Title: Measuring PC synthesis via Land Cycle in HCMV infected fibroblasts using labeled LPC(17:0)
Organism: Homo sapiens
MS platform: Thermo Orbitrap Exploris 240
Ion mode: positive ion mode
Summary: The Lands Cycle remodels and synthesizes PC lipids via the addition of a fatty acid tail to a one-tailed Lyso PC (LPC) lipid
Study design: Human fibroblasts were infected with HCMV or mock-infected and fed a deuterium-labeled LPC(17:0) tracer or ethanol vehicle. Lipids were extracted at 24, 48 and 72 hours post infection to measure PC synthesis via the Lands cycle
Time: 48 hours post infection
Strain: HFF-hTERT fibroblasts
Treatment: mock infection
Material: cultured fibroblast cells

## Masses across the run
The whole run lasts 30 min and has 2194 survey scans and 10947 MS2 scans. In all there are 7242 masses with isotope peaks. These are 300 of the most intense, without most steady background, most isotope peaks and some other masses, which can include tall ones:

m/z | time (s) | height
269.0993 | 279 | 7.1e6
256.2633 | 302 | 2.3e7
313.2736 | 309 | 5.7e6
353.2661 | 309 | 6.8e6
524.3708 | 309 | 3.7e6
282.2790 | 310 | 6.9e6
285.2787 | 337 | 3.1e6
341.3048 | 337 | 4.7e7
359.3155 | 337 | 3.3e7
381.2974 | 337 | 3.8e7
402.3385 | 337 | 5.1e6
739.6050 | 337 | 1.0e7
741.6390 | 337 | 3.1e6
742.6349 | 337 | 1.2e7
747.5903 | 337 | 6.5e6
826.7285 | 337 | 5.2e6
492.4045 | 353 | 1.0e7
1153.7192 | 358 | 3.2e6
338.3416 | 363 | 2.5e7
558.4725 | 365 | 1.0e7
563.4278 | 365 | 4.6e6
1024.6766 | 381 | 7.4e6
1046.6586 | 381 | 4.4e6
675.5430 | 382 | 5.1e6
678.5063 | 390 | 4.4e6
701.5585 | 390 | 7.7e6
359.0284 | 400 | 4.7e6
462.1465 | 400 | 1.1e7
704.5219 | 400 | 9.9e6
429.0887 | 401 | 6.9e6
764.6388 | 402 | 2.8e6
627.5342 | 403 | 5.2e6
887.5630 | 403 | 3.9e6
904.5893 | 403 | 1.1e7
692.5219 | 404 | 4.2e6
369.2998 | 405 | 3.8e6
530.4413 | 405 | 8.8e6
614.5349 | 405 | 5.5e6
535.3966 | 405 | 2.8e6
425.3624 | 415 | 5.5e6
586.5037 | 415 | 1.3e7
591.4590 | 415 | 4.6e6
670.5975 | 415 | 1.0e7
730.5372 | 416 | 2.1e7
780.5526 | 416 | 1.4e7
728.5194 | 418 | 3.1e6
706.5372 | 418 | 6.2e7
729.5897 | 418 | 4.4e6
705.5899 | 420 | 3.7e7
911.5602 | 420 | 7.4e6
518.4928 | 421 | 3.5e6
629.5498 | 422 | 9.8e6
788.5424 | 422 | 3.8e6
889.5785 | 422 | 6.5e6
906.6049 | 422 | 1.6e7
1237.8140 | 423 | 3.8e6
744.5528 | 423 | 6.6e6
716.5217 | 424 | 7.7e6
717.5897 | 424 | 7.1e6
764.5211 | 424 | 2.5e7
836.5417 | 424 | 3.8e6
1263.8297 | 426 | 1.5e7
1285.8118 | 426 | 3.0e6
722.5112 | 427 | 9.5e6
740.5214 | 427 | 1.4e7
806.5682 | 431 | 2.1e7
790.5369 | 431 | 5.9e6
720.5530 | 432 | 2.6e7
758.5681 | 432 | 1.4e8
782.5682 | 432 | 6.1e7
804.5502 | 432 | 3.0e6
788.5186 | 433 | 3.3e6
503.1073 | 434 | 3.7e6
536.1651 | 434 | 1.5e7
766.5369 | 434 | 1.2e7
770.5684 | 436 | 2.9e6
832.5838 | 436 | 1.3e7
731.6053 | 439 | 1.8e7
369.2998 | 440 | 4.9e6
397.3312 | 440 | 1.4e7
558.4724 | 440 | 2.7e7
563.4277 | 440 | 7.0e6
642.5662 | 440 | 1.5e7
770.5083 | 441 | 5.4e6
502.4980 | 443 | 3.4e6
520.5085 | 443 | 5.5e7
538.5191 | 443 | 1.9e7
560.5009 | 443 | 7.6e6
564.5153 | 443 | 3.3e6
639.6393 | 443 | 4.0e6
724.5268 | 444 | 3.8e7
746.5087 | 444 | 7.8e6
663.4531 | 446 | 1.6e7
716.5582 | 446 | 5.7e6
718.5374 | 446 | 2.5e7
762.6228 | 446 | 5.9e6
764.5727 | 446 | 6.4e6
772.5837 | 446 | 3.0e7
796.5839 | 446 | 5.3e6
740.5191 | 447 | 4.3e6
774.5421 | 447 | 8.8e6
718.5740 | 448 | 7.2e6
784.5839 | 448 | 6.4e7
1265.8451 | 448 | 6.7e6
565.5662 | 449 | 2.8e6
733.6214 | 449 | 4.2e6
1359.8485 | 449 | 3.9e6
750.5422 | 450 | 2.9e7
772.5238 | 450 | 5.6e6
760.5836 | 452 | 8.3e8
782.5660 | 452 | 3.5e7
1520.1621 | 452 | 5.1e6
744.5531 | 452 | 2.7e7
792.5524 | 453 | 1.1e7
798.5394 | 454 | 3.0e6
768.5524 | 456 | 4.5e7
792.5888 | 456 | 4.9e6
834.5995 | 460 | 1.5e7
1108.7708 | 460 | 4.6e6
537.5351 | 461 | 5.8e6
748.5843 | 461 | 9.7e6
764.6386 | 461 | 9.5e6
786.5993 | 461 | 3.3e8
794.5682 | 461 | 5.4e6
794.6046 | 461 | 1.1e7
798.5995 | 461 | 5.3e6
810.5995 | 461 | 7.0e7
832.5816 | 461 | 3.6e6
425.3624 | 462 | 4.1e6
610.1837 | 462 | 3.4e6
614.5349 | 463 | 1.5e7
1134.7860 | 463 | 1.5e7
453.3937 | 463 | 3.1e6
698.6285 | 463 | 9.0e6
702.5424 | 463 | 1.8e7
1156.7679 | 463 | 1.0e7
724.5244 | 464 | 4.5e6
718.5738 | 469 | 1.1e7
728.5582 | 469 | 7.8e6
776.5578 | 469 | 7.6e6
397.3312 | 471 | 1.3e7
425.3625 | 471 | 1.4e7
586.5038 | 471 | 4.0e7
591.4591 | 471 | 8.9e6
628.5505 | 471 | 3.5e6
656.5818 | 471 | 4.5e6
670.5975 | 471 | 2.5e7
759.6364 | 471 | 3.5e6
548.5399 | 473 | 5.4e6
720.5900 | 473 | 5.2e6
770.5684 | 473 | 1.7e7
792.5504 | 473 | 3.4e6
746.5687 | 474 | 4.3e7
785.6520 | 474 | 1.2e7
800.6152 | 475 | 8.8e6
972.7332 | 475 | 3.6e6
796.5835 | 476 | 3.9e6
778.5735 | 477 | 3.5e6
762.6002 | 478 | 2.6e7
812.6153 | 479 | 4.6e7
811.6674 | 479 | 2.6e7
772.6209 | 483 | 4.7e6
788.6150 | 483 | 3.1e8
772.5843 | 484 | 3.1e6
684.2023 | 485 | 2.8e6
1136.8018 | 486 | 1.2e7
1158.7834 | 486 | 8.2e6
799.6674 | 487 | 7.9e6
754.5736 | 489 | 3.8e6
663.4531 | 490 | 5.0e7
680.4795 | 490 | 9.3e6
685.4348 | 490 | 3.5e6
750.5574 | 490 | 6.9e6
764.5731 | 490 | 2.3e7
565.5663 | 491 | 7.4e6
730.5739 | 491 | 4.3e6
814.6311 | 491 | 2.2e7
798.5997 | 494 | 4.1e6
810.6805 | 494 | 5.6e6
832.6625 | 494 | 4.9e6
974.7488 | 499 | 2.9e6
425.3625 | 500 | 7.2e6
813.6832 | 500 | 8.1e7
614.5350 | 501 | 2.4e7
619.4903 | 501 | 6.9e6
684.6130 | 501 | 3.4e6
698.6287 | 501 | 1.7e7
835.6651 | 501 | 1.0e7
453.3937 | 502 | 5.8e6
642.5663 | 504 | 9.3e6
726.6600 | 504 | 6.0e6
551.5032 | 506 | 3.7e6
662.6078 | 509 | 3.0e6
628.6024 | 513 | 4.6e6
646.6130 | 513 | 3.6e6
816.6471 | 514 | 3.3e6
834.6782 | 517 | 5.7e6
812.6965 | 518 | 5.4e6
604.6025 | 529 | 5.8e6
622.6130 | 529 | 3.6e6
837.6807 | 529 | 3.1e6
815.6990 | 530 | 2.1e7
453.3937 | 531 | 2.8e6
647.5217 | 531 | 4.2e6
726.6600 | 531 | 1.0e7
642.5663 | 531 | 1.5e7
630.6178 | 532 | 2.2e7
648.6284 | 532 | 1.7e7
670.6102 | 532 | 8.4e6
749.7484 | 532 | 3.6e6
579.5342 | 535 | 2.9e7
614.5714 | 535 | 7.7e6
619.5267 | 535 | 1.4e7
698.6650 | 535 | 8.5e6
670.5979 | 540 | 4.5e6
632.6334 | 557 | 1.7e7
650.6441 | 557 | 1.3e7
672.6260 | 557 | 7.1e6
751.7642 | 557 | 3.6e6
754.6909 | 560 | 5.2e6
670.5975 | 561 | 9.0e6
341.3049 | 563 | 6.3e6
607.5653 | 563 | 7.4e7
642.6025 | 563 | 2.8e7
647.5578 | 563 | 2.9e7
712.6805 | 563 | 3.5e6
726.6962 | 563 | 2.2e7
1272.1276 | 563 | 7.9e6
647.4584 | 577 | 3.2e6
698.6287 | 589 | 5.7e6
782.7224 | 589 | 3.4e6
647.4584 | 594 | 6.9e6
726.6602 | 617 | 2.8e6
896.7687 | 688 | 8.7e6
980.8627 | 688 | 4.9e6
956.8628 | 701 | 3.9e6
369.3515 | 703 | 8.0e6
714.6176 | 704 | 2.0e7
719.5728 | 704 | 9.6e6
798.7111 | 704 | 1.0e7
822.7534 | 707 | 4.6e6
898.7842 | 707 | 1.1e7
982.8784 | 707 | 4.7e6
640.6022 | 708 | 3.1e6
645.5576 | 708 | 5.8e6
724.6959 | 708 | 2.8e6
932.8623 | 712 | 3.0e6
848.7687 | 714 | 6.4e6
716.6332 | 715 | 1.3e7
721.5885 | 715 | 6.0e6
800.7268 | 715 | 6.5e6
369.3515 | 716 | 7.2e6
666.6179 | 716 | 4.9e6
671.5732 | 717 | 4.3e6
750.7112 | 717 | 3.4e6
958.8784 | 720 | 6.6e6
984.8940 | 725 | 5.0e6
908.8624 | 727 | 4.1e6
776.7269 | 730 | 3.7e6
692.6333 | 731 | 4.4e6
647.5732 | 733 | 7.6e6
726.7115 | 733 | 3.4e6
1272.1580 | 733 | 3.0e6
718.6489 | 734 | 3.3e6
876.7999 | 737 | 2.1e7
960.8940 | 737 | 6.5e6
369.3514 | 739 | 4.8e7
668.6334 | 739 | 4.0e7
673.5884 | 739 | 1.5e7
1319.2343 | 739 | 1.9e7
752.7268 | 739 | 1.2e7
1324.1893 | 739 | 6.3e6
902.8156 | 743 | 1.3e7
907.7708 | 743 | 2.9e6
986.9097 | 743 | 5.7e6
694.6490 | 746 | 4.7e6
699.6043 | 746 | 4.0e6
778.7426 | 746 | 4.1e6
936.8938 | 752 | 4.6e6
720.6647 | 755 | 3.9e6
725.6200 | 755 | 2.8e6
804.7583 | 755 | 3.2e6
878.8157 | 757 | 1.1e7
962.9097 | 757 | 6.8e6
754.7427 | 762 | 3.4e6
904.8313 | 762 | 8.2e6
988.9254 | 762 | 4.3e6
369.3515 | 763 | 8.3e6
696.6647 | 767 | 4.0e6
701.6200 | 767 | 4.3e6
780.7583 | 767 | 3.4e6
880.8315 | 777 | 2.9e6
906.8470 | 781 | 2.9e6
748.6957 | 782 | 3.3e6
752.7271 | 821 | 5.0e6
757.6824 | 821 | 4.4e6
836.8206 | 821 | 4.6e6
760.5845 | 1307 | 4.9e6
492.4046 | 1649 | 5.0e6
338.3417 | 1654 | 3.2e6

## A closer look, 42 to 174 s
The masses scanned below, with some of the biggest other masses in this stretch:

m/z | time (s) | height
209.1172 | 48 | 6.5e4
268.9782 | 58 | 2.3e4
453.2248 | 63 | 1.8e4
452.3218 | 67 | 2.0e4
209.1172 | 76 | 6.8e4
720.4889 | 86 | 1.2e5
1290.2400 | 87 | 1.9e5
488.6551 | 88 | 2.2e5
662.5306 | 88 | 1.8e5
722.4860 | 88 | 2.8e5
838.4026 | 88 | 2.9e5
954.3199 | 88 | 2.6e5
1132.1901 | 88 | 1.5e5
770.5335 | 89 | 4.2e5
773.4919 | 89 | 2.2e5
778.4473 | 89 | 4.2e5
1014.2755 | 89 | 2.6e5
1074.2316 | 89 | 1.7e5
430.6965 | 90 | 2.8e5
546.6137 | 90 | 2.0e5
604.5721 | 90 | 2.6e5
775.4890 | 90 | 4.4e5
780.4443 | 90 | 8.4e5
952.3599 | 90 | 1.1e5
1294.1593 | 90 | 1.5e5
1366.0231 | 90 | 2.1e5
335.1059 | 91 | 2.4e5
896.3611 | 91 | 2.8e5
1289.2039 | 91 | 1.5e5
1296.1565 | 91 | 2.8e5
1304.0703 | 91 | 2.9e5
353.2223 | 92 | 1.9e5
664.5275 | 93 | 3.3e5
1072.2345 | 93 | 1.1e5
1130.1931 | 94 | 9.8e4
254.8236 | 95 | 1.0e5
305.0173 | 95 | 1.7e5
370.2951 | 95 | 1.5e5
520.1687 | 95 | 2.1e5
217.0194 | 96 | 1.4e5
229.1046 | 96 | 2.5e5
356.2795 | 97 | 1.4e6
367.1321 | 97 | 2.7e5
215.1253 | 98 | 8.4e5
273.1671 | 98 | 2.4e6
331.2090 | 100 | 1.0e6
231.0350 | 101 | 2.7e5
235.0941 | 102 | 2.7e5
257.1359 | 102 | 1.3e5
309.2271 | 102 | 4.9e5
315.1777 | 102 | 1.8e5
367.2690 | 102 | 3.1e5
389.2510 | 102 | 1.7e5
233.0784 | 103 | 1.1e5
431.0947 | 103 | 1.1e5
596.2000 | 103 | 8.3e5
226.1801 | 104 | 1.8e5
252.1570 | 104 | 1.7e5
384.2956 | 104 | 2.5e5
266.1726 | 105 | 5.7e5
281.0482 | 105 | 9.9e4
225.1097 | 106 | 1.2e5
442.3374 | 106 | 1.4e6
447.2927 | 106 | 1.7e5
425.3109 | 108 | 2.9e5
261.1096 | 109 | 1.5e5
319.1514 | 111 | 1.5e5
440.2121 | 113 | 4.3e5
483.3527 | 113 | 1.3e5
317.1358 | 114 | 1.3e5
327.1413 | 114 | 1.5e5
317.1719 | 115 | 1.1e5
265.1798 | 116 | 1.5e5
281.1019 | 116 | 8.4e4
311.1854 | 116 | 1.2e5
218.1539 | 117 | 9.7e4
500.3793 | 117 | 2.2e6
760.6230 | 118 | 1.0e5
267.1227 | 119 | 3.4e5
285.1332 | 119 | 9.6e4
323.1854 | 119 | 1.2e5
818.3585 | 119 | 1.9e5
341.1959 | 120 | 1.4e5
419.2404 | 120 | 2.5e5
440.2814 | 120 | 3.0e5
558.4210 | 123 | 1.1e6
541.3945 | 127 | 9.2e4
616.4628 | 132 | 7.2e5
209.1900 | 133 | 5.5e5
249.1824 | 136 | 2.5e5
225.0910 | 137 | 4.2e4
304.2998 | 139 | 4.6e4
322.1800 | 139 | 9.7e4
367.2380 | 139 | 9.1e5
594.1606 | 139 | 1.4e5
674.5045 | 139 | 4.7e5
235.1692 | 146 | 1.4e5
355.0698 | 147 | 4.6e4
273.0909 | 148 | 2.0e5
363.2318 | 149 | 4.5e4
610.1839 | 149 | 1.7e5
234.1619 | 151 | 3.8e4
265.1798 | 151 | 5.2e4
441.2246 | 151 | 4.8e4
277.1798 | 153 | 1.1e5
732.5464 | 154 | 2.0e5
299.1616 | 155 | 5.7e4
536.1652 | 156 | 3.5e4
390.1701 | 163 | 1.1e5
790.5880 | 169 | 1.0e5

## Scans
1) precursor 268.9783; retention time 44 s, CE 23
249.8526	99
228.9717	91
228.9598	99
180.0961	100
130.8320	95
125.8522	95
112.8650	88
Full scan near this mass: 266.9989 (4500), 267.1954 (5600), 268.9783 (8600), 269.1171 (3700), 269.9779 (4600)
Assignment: Reads as inorganic or metal-containing ion. Confidence 0.65.

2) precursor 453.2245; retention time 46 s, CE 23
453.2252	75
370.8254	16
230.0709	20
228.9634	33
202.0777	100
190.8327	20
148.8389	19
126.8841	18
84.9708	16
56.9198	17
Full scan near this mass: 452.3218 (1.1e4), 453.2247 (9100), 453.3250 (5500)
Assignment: Tentative composition C25H34NaO6+.

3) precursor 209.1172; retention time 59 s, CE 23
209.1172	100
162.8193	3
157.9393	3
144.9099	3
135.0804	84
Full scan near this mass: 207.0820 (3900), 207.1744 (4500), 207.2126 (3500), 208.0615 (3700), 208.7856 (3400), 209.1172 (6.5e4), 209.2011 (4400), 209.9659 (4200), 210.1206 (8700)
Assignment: Ion formula C12H17O3+; adduct and structure open. Confidence 0.98.
Peak assignments:
  209.1172: C12H17O3+ (precursor)
  135.0804: C9H11O+ (C3H6O2 lost)
Structure candidates for C12H16O3 [M+H]+, most likely first:
  ethyl 2-(4-methoxyphenyl)propanoate, CCOC(=O)C(C)c1ccc(OC)cc1 (10%)
  other (90%)

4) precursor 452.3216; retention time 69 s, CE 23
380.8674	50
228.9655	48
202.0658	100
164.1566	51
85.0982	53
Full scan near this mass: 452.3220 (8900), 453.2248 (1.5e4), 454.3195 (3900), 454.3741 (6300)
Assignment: Tentative composition C22H46NO8+. Some main peaks are unassigned, so the spectrum may be mixed.

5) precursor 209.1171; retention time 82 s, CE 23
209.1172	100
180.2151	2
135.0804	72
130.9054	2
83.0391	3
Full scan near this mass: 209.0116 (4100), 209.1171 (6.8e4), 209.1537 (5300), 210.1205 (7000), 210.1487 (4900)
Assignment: Ion formula C12H17O3+; adduct and structure open. Confidence 0.98.
Peak assignments:
  209.1172: C12H17O3+ (precursor)
  135.0804: C9H11O+ (C3H6O2 lost)

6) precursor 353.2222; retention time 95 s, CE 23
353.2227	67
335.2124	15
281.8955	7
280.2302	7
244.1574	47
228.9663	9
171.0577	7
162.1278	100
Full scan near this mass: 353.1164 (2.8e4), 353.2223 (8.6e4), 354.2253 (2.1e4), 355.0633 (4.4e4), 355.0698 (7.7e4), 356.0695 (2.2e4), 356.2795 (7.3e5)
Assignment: Ion formula C22H29N2O2+; adduct and structure open. Confidence 1.00. Class: Oxazinanes.
Peak assignments:
  353.2227: C22H29N2O2+ (precursor)
  335.2124: C22H27N2O+ (H2O lost)
  244.1574: C15H20N2O+•
  162.1278: C11H16N+ (C11H13NO2 lost)

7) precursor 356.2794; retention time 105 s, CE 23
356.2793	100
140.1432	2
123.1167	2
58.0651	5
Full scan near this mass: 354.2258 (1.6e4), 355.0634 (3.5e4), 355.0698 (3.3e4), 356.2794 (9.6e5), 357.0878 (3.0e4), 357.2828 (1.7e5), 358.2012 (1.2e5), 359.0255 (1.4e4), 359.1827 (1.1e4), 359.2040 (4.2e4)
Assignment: Ion formula C20H38NO4+; adduct and structure open. Confidence 0.99.
Peak assignments:
  356.2793: C20H38NO4+ (precursor)
  140.1432: C9H18N+
  123.1167: C9H15+
  58.0651: C3H8N+

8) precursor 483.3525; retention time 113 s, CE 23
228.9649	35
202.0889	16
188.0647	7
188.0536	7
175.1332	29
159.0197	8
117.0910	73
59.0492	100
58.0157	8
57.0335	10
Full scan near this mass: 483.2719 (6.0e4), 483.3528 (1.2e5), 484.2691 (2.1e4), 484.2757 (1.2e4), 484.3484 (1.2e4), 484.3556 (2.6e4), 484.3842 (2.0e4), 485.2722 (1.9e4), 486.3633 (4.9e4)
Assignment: [M+H]+ of C24H50O9, probably PPG (8), CC(O)COC(C)COC(C)COC(C)COC(C)COC(C)COC(C)COC(C)CO. Confidence 0.82. Class: Organooxygen compounds.
Peak assignments:
  175.1332: C9H19O3+
  117.0910: C6H13O2+
  59.0492: C3H7O+
  57.0335: C3H5O+
Structure candidates for C24H50O9 [M+H]+, most likely first:
  PPG (8), CC(O)COC(C)COC(C)COC(C)COC(C)COC(C)COC(C)COC(C)CO (82%)
  other (18%)

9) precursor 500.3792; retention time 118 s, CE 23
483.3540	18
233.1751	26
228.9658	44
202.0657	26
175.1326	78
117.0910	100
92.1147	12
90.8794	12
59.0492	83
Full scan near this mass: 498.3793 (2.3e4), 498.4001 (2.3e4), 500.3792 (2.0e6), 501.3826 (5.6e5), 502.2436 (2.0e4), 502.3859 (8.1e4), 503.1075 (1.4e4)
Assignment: Appears at about the same time as scan 8, and together they fit one molecule, C24H50O9, as [M+H]+ there and [M+NH4]+ here. Best structure, with high confidence: PPG (8), CC(O)COC(C)COC(C)COC(C)COC(C)COC(C)COC(C)COC(C)CO (C24H50O9, [M+NH4]+). Confidence 0.91. Class: Organooxygen compounds.
Peak assignments:
  483.3540: C24H51O9+ (NH3 lost)
  233.1751: C12H25O4+
  175.1326: C9H19O3+
  117.0910: C6H13O2+
  59.0492: C3H7O+
Structure candidates for C24H50O9 [M+NH4]+, most likely first:
  PPG (8), CC(O)COC(C)COC(C)COC(C)COC(C)COC(C)COC(C)COC(C)CO (91%)
  other (9%)

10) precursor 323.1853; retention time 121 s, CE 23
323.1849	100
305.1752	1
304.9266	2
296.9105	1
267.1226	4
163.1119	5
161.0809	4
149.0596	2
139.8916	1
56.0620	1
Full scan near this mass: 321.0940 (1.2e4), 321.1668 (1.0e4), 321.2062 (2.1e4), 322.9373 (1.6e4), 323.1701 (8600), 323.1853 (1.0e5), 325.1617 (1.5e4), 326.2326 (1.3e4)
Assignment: Tentative composition C18H27O5+. Confidence 0.81.
Peak assignments:
  323.1849: C18H27O5+ (precursor)
  305.1752: C18H25O4+ (H2O lost)
  267.1226: C14H19O5+ (C4H8 lost)
  163.1119: C11H15O+ (C7H12O4 lost)
  161.0809: C7H13O4+ (C11H14O lost)
  149.0596: C9H9O2+ (C9H18O3 lost)

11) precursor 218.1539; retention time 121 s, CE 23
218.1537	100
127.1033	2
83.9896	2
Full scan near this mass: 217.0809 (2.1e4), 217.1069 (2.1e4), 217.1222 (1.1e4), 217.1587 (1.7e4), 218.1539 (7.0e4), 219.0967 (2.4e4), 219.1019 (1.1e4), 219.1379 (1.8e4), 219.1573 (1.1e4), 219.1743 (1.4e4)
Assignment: Ion formula C14H20NO+; adduct and structure open. This scan alone may not settle the call.

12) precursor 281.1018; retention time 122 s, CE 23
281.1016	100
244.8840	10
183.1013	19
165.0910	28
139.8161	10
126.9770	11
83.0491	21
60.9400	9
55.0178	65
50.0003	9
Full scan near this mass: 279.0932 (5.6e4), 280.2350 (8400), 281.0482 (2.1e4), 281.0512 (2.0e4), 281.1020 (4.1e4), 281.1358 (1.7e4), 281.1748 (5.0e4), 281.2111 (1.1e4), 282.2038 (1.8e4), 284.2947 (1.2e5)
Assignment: Tentative composition C14H17O6+. Confidence 0.52. The spectrum may be mixed.
Peak assignments:
  281.1016: C14H17O6+ (precursor)
  183.1013: C10H15O3+ (C4H2O3 lost)
  165.0910: C10H13O2+ (C4H4O4 lost)
  83.0491: C5H7O+ (C9H10O5 lost)
  55.0178: C3H3O+
Structure candidates for C14H18O7 [M+H-H2O]+, most likely first:
  pentaerythritol triacetate, C=CC(=O)OCC(CO)(COC(=O)C=C)COC(=O)C=C (27%)
  other (73%)

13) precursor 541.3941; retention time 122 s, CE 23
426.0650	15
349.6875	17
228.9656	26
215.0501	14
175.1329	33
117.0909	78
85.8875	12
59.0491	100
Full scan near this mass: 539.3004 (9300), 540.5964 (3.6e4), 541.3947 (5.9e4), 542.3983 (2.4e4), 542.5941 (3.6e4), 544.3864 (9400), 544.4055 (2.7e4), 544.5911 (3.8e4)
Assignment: [M+H]+ of C27H56O10, probably PPG (9), CC(O)COC(C)COC(C)COC(C)COC(C)COC(C)COC(C)COC(C)COC(C)CO. Confidence 0.88. Class: Organooxygen compounds.
Peak assignments:
  175.1329: C9H19O3+
  117.0909: C6H13O2+
  59.0491: C3H7O+
Structure candidates for C27H56O10 [M+H]+, most likely first:
  PPG (9), CC(O)COC(C)COC(C)COC(C)COC(C)COC(C)COC(C)COC(C)COC(C)CO (88%)
  other (12%)

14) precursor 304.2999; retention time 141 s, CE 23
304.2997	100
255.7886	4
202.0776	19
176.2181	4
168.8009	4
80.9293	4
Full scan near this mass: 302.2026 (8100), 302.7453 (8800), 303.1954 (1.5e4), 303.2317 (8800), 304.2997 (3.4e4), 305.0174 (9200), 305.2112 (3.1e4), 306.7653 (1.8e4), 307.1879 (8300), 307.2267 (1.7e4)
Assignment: Tentative composition C21H38N+.

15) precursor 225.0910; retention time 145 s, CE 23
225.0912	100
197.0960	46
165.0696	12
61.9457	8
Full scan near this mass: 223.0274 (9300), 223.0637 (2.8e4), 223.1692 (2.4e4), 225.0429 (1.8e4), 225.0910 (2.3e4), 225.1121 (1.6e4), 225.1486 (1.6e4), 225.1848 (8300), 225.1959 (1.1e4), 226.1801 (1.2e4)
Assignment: Ion formula C15H13O2+; adduct and structure open. Confidence 1.00.
Peak assignments:
  225.0912: C15H13O2+ (precursor)
  197.0960: C14H13O+ (CO lost)
  165.0696: C13H9+ (C2H4O2 lost)

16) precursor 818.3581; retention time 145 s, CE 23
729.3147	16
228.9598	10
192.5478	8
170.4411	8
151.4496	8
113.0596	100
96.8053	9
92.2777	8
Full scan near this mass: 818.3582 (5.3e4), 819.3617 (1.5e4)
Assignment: Tentative composition C41H56NO16+. Confidence 0.51.
Peak assignments:
  729.3147: C41H47NO11+•
  113.0596: C6H9O2+

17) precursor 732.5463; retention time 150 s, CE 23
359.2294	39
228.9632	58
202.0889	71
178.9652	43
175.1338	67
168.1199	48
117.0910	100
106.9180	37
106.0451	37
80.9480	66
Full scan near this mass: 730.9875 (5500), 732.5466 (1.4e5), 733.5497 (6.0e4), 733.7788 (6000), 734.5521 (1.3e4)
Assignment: Tentative composition C36H78NO13+. This scan alone may not settle the call. Some main peaks are unassigned, so the spectrum may be mixed.

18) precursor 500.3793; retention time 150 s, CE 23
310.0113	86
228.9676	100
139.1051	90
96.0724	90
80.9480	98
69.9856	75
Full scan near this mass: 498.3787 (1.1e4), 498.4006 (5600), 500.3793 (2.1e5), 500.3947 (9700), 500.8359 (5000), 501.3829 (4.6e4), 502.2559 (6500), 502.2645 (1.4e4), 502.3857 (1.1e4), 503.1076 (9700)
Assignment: This mass peaks at the same time as that of scan 8, and together they fit one molecule, C24H50O9, as [M+H]+ there and [M+NH4]+ here. That would make the ion C24H54NO9+.

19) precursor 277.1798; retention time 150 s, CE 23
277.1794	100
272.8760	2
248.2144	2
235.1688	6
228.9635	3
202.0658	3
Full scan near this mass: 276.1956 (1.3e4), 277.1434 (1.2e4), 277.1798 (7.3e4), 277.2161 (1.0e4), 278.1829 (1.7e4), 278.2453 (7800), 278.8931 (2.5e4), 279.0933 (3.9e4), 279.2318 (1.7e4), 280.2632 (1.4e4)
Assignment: Tentative composition C17H25O3+.

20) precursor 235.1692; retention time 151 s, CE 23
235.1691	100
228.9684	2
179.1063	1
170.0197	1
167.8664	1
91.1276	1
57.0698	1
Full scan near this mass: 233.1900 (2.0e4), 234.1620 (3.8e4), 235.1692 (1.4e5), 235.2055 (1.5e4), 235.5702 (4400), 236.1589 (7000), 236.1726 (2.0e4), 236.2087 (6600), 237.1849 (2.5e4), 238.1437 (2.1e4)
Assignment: Tentative composition C15H23O2+.

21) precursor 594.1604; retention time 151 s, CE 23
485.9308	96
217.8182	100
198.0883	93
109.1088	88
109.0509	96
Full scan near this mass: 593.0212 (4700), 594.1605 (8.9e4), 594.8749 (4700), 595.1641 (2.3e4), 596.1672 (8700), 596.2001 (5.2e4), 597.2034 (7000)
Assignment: Tentative composition C30H28NO12+. This scan alone may not settle the call. Some main peaks are unassigned, so the spectrum may be mixed.

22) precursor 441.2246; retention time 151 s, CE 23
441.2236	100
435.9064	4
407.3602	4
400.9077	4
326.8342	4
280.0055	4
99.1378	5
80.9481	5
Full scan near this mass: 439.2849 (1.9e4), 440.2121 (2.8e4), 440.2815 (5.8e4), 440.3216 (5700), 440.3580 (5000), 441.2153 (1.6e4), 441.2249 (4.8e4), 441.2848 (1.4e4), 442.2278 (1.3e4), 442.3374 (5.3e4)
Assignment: Tentative composition C24H34NaO6+. This scan alone may not settle the call.

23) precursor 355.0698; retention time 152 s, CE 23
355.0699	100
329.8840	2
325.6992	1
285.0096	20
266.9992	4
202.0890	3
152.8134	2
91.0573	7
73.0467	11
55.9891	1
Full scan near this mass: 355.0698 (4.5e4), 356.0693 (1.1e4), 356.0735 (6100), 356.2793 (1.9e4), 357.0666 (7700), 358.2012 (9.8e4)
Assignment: Reads as siloxane background ion. Confidence 0.95.

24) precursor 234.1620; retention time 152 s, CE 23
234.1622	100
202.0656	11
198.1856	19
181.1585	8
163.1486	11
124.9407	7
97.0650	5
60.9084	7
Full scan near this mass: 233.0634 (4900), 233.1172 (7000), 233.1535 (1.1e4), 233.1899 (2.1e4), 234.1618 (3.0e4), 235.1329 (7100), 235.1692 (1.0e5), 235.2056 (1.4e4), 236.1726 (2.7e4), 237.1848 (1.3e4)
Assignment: Tentative composition C12H25ClNO+. This scan alone may not settle the call.

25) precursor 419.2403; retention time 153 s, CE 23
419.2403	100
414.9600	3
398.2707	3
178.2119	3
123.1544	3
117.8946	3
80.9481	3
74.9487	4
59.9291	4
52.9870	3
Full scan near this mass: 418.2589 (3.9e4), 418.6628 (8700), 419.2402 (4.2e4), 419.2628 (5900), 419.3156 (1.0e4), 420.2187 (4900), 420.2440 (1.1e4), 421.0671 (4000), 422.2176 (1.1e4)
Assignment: Tentative composition C22H36NaO6+. This ion alone may not settle the call.

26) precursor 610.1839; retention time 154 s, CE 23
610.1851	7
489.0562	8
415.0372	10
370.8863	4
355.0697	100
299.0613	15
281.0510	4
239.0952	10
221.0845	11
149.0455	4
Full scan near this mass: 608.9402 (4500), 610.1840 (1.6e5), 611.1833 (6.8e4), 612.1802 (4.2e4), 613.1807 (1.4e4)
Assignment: Reads as siloxane background ion. Confidence 0.95.

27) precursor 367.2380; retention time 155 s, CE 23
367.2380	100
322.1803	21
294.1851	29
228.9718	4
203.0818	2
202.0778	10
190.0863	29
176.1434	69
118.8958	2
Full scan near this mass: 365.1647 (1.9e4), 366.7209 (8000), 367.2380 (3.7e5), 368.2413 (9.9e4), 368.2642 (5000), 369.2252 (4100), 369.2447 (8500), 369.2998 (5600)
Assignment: 2-Benzyl-2-dimethylamino-1-(4-morpholinophenyl)-1-butanone, C23H30N2O2, [M+H]+, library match (level 2). SMILES N(C)(C)C(CC)(Cc1ccccc1)C(=O)c1ccc(N2CCOCC2)cc1.
Peak assignments:
  367.2380: C23H31N2O2+ (precursor)
  322.1803: C21H24NO2+ (C2H7N lost)
  294.1851: C20H24NO+ (C3H7NO lost)
  190.0863: C11H12NO2+ (*C(=O)c1ccc(N2CCOCC2)cc1)
  176.1434: C12H18N+ (*C(CC)(Cc1ccccc1)N(C)C)

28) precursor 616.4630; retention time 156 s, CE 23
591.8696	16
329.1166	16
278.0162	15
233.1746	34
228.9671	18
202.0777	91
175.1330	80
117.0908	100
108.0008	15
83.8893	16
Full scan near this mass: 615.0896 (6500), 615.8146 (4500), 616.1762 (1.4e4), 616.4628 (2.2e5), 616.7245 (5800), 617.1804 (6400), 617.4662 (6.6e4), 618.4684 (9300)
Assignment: [M+NH4]+ of C30H62O11; probably PPG (10), CC(O)COC(C)COC(C)COC(C)COC(C)COC(C)COC(C)COC(C)COC(C)COC(C)CO or a near isomer. Confidence 0.79. Class: Organooxygen compounds. This scan alone may not settle the call.
Peak assignments:
  233.1746: C12H25O4+
  175.1330: C9H19O3+
  117.0908: C6H13O2+
Structure candidates for C30H62O11 [M+NH4]+, most likely first:
  PPG (10), CC(O)COC(C)COC(C)COC(C)COC(C)COC(C)COC(C)COC(C)COC(C)COC(C)CO (31%)
  other (69%)

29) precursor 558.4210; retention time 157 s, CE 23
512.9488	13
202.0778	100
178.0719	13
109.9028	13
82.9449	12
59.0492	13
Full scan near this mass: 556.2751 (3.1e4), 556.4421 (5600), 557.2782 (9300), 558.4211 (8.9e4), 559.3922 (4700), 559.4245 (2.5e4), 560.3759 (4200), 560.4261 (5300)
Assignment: This mass peaks at the same time as that of scan 13, and together they fit one molecule, C27H56O10, as [M+H]+ there and [M+NH4]+ here. That would make the ion C27H60NO10+.

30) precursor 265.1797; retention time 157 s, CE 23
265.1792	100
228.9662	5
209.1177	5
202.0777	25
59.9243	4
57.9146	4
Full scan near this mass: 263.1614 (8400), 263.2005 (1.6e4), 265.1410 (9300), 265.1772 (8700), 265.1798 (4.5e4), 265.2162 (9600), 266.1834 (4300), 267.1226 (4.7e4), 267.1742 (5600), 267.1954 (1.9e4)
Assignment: Ion formula C16H25O3+; adduct and structure open. This scan alone may not settle the call.

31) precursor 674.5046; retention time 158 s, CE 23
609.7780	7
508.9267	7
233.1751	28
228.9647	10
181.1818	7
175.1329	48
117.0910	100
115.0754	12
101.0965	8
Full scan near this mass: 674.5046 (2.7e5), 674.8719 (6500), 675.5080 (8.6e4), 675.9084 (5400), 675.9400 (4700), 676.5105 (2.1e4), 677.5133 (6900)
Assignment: Tentatively PPG (11), CC(O)COC(C)COC(C)COC(C)COC(C)COC(C)COC(C)COC(C)COC(C)COC(C)COC(C)CO (C33H68O12, [M+NH4]+). Confidence 0.69. Class: Organooxygen compounds.
Peak assignments:
  233.1751: C12H25O4+
  175.1329: C9H19O3+
  117.0910: C6H13O2+
  115.0754: C6H11O2+
  101.0965: C6H13O+
Structure candidates for C33H68O12 [M+NH4]+, most likely first:
  PPG (11), CC(O)COC(C)COC(C)COC(C)COC(C)COC(C)COC(C)COC(C)COC(C)COC(C)COC(C)CO (69%)
  other (31%)

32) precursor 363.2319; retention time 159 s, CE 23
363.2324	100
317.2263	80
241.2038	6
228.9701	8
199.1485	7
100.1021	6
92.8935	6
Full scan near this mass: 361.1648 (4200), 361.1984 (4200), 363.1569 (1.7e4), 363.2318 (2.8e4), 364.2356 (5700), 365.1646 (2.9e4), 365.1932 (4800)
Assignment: Tentative composition C25H31O2+. Confidence 0.83.
Peak assignments:
  363.2324: C25H31O2+ (precursor)
  317.2263: C24H29+ (CH2O2 lost)
  199.1485: C15H19+ (C10H12O2 lost)

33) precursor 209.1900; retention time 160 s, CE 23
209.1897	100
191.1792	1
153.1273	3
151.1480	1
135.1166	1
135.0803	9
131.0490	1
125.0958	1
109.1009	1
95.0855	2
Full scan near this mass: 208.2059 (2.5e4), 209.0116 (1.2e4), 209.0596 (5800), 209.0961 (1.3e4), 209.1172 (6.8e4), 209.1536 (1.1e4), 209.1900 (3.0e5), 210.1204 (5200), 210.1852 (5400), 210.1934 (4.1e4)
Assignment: Ion formula C14H25O+; adduct and structure open. Confidence 1.00.
Peak assignments:
  209.1897: C14H25O+ (precursor)
  191.1792: C14H23+ (H2O lost)
  153.1273: C10H17O+ (C4H8 lost)
  151.1480: C11H19+ (C3H6O lost)
  135.1166: C10H15+ (C4H10O lost)
  125.0958: C8H13O+ (C6H12 lost)
  109.1009: C8H13+ (C6H12O lost)
  95.0855: C7H11+ (C7H14O lost)

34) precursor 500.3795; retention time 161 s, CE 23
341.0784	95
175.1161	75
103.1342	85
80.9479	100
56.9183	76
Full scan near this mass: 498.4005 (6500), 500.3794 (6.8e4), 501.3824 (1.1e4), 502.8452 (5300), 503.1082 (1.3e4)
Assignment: This mass peaks at the same time as that of scan 8, and together they fit one molecule, C24H50O9, as [M+H]+ there and [M+NH4]+ here. The ion is then C24H54NO9+.

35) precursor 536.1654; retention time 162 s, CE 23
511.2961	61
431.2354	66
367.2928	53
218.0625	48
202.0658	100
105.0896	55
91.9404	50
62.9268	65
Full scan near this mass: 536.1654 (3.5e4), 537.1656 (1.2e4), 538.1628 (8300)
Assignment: Reads as siloxane background ion. This scan alone may not settle the call. Confidence 0.93.

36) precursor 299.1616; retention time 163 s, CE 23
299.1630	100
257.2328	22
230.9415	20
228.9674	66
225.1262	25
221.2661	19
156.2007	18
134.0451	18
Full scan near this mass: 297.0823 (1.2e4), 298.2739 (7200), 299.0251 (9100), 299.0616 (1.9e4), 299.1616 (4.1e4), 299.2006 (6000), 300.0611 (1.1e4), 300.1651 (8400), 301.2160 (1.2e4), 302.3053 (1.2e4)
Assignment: Tentative composition C17H24NaO3+. This ion alone may not settle the call.

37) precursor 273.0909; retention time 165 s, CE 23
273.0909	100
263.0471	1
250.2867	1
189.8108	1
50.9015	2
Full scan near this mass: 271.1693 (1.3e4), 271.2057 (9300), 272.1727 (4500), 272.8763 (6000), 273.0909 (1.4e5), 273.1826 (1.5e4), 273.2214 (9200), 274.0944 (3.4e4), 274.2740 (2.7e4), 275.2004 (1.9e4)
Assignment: Tentative composition C19H13O2+. This scan alone may not settle the call.

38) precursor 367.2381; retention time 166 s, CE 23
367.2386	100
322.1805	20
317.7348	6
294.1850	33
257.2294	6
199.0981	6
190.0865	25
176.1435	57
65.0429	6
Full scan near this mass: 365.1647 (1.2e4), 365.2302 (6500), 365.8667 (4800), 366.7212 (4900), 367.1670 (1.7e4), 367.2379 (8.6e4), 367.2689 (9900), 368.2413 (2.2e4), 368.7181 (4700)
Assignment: Best structure, with high confidence: 2-Benzyl-2-dimethylamino-1-(4-morpholinophenyl)-1-butanone, CCC(Cc1ccccc1)(C(=O)c1ccc(N2CCOCC2)cc1)N(C)C (C23H30N2O2, [M+H]+). Confidence 0.92. Class: Oxazinanes.
Peak assignments:
  367.2386: C23H31N2O2+ (precursor)
  322.1805: C21H24NO2+ (C2H7N lost)
  294.1850: C20H24NO+ (C3H7NO lost)
  199.0981: C13H13NO+•
  190.0865: C11H12NO2+ (*C(=O)c1ccc(N2CCOCC2)cc1)
  176.1435: C12H18N+ (*C(CC)(Cc1ccccc1)N(C)C)
Structure candidates for C23H30N2O2 [M+H]+, most likely first:
  2-Benzyl-2-dimethylamino-1-(4-morpholinophenyl)-1-butanone, CCC(Cc1ccccc1)(C(=O)c1ccc(N2CCOCC2)cc1)N(C)C (92%)
  other (8%)

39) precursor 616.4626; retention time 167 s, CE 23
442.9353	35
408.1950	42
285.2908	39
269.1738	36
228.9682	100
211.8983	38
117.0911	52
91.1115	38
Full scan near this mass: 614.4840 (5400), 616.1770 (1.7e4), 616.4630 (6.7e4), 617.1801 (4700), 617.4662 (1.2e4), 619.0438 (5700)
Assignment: Ion formula C30H66NO11+; adduct and structure open. This scan alone may not settle the call.

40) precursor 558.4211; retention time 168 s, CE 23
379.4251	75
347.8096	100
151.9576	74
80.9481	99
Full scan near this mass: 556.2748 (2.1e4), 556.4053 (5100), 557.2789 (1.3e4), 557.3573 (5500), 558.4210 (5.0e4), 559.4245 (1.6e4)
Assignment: This mass peaks at the same time as that of scan 13, and together they fit one molecule, C27H56O10, as [M+H]+ there and [M+NH4]+ here. So this ion is probably C27H60NO10+.

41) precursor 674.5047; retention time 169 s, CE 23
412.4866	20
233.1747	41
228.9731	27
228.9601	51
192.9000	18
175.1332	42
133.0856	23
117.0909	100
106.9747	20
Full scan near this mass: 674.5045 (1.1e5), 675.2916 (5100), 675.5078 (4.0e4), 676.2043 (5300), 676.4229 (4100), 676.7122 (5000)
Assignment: [M+NH4]+ of C33H68O12, probably PPG (11), CC(O)COC(C)COC(C)COC(C)COC(C)COC(C)COC(C)COC(C)COC(C)COC(C)COC(C)CO. This scan alone may not settle the call. Confidence 0.76.
Peak assignments:
  233.1747: C12H25O4+
  175.1332: C9H19O3+
  133.0856: C6H13O3+
  117.0909: C6H13O2+
Structure candidates for C33H68O12 [M+NH4]+, most likely first:
  PPG (11), CC(O)COC(C)COC(C)COC(C)COC(C)COC(C)COC(C)COC(C)COC(C)COC(C)COC(C)CO (76%)
  other (24%)

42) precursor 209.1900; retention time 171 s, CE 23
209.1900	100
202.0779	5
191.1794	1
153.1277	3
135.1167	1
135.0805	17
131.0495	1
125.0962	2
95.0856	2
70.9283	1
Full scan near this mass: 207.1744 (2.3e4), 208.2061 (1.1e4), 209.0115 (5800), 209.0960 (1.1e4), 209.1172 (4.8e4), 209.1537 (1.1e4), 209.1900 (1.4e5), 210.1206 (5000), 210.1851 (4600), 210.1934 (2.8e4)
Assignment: Tentative composition C14H25O+. This scan alone may not settle the call.

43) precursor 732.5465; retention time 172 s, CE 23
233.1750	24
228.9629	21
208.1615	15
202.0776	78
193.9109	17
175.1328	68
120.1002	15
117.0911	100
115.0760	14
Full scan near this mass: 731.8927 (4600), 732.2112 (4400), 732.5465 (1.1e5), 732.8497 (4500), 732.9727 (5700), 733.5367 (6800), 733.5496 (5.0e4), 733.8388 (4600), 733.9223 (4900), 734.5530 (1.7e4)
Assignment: [M+NH4]+ of C36H74O13; probably PPG (12), CC(O)COC(C)COC(C)COC(C)COC(C)COC(C)COC(C)COC(C)COC(C)COC(C)COC(C)COC(C)CO or a near isomer. Confidence 0.76. Class: Organooxygen compounds.
Peak assignments:
  233.1750: C12H25O4+
  202.0776: C16H10+•
  175.1328: C9H19O3+
  117.0911: C6H13O2+
  115.0760: C6H11O2+
Structure candidates for C36H74O13 [M+NH4]+, most likely first:
  PPG (12), CC(O)COC(C)COC(C)COC(C)COC(C)COC(C)COC(C)COC(C)COC(C)COC(C)COC(C)COC(C)CO (44%)
  other (56%)

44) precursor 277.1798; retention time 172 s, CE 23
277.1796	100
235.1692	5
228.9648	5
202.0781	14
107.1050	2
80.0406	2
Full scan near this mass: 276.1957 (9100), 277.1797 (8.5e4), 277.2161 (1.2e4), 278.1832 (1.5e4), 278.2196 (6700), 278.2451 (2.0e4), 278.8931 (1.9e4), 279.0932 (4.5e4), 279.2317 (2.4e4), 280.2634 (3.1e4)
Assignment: Tentative composition C17H25O3+. This scan alone may not settle the call.

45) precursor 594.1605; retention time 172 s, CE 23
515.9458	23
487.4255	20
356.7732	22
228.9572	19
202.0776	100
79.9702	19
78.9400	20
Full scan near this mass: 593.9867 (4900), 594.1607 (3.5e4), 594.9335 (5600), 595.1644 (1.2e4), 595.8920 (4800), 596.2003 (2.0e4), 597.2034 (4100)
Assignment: Tentative composition C30H28NO12+. This scan alone may not settle the call. Some main peaks are unassigned, so the spectrum may be mixed.

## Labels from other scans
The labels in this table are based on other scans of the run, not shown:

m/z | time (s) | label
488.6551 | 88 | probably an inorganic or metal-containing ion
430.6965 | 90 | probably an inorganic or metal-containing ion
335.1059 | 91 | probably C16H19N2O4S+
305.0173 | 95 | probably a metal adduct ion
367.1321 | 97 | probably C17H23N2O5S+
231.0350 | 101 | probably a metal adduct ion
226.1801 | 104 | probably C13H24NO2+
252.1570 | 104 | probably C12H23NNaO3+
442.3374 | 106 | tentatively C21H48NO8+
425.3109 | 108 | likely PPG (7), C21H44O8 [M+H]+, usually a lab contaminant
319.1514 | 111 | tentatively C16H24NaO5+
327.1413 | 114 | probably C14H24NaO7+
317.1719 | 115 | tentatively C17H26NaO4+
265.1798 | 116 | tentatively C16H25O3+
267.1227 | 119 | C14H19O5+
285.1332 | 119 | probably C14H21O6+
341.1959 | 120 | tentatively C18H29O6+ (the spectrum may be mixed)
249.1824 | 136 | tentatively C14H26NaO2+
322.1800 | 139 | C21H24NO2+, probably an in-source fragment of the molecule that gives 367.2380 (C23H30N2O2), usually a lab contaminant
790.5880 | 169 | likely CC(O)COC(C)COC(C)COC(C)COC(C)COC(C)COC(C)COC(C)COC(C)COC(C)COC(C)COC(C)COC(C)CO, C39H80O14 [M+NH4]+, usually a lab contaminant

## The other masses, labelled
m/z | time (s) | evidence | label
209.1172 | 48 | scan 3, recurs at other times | C12H17O3+ (perhaps background, or a peak's tail)
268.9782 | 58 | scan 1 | probably an inorganic or metal-containing ion
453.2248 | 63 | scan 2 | tentatively C25H34NaO6+
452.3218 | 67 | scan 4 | tentatively C22H46NO8+ (the spectrum may be mixed)
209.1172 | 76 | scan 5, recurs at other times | C12H17O3+ (perhaps background, or a peak's tail)
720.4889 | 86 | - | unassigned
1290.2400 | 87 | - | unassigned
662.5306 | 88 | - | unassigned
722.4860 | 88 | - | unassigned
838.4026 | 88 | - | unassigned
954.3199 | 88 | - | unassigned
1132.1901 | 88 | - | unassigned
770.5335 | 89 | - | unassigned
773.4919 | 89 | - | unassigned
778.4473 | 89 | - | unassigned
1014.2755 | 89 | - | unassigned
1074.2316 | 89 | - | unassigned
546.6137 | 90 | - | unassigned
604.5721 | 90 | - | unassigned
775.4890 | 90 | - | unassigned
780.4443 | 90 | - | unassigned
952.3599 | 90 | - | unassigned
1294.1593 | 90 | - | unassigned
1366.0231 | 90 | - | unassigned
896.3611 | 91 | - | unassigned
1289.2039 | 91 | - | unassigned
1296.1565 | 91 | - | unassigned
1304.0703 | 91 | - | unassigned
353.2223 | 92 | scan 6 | C22H29N2O2+
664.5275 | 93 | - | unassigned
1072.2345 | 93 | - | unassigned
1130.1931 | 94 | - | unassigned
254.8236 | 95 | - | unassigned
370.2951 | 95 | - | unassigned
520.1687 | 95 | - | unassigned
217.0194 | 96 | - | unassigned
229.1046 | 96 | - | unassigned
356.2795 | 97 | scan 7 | C20H38NO4+
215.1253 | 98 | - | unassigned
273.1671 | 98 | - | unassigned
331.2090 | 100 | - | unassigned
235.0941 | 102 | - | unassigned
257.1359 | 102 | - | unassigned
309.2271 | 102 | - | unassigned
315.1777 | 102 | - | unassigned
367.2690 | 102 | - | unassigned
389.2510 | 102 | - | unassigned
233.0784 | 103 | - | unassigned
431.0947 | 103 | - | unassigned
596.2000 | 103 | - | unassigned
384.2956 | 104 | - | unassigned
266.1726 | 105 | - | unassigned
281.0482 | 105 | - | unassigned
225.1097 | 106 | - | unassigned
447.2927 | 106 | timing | probably [M+Na]+ of the molecule that gives 425.3109 (likely PPG (7)), usually a lab contaminant
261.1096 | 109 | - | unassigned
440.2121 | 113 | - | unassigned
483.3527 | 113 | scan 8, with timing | probably [M+H]+ of the molecule that gives 500.3793 (PPG (8)), usually a lab contaminant
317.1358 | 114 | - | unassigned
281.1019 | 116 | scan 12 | tentatively C14H17O6+ (the spectrum may be mixed)
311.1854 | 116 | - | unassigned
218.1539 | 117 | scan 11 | probably C14H20NO+
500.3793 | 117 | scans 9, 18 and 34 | PPG (8), C24H50O9 [M+NH4]+, usually a lab contaminant
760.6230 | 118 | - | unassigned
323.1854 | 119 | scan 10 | tentatively C18H27O5+
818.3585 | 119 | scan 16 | tentatively C41H56NO16+
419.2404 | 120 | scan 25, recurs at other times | tentatively C22H36NaO6+ (perhaps background, or a peak's tail)
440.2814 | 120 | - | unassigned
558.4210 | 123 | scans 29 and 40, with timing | probably [M+NH4]+ of the molecule that gives 541.3945 (likely PPG (9)), usually a lab contaminant
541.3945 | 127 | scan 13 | likely PPG (9), C27H56O10 [M+H]+, usually a lab contaminant
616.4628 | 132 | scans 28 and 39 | likely PPG (10) or an isomer, C30H62O11 [M+NH4]+, usually a lab contaminant
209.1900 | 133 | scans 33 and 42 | C14H25O+
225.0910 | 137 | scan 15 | C15H13O2+
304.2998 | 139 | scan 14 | tentatively C21H38N+
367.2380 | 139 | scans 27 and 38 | putatively 2-Benzyl-2-dimethylamino-1-(4-morpholinophenyl)-1-butanone, C23H30N2O2 [M+H]+, usually a lab contaminant
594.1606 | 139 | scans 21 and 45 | tentatively C30H28NO12+ (the spectrum may be mixed)
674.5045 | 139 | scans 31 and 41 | likely PPG (11), C33H68O12 [M+NH4]+, usually a lab contaminant
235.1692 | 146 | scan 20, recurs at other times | tentatively C15H23O2+ (perhaps background, or a peak's tail)
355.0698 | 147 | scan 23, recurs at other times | probably a siloxane background ion (perhaps background, or a peak's tail)
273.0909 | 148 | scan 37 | tentatively C19H13O2+
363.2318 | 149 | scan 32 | tentatively C25H31O2+
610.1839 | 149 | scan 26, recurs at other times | probably a siloxane background ion (perhaps background, or a peak's tail)
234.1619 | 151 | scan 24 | tentatively C12H25ClNO+
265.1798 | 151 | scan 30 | probably C16H25O3+
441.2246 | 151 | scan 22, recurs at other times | tentatively C24H34NaO6+ (perhaps background, or a peak's tail)
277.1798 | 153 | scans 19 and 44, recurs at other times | tentatively C17H25O3+ (perhaps background, or a peak's tail)
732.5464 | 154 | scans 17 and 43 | likely PPG (12) or an isomer, C36H74O13 [M+NH4]+, usually a lab contaminant
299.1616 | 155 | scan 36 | tentatively C17H24NaO3+
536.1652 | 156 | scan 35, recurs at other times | probably a siloxane background ion (perhaps background, or a peak's tail)
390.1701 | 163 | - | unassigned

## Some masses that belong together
- At 108 s, 2 masses probably come from one molecule, likely PPG (7) (C21H44O8), usually a lab contaminant: 425.3109 [M+H]+ and 447.2927 [M+Na]+.
- At 117 s, 2 masses probably come from one molecule, PPG (8) (C24H50O9), usually a lab contaminant: 500.3793 [M+NH4]+ and 483.3527 [M+H]+.
- At 127 s, 2 masses probably come from one molecule, likely PPG (9) (C27H56O10), usually a lab contaminant: 541.3945 [M+H]+ and 558.4210 [M+NH4]+.
- At 139 s, 2 masses probably come from one molecule, putatively 2-Benzyl-2-dimethylamino-1-(4-morpholinophenyl)-1-butanone (C23H30N2O2), usually a lab contaminant: 367.2380 [M+H]+ and 322.1800 fragment.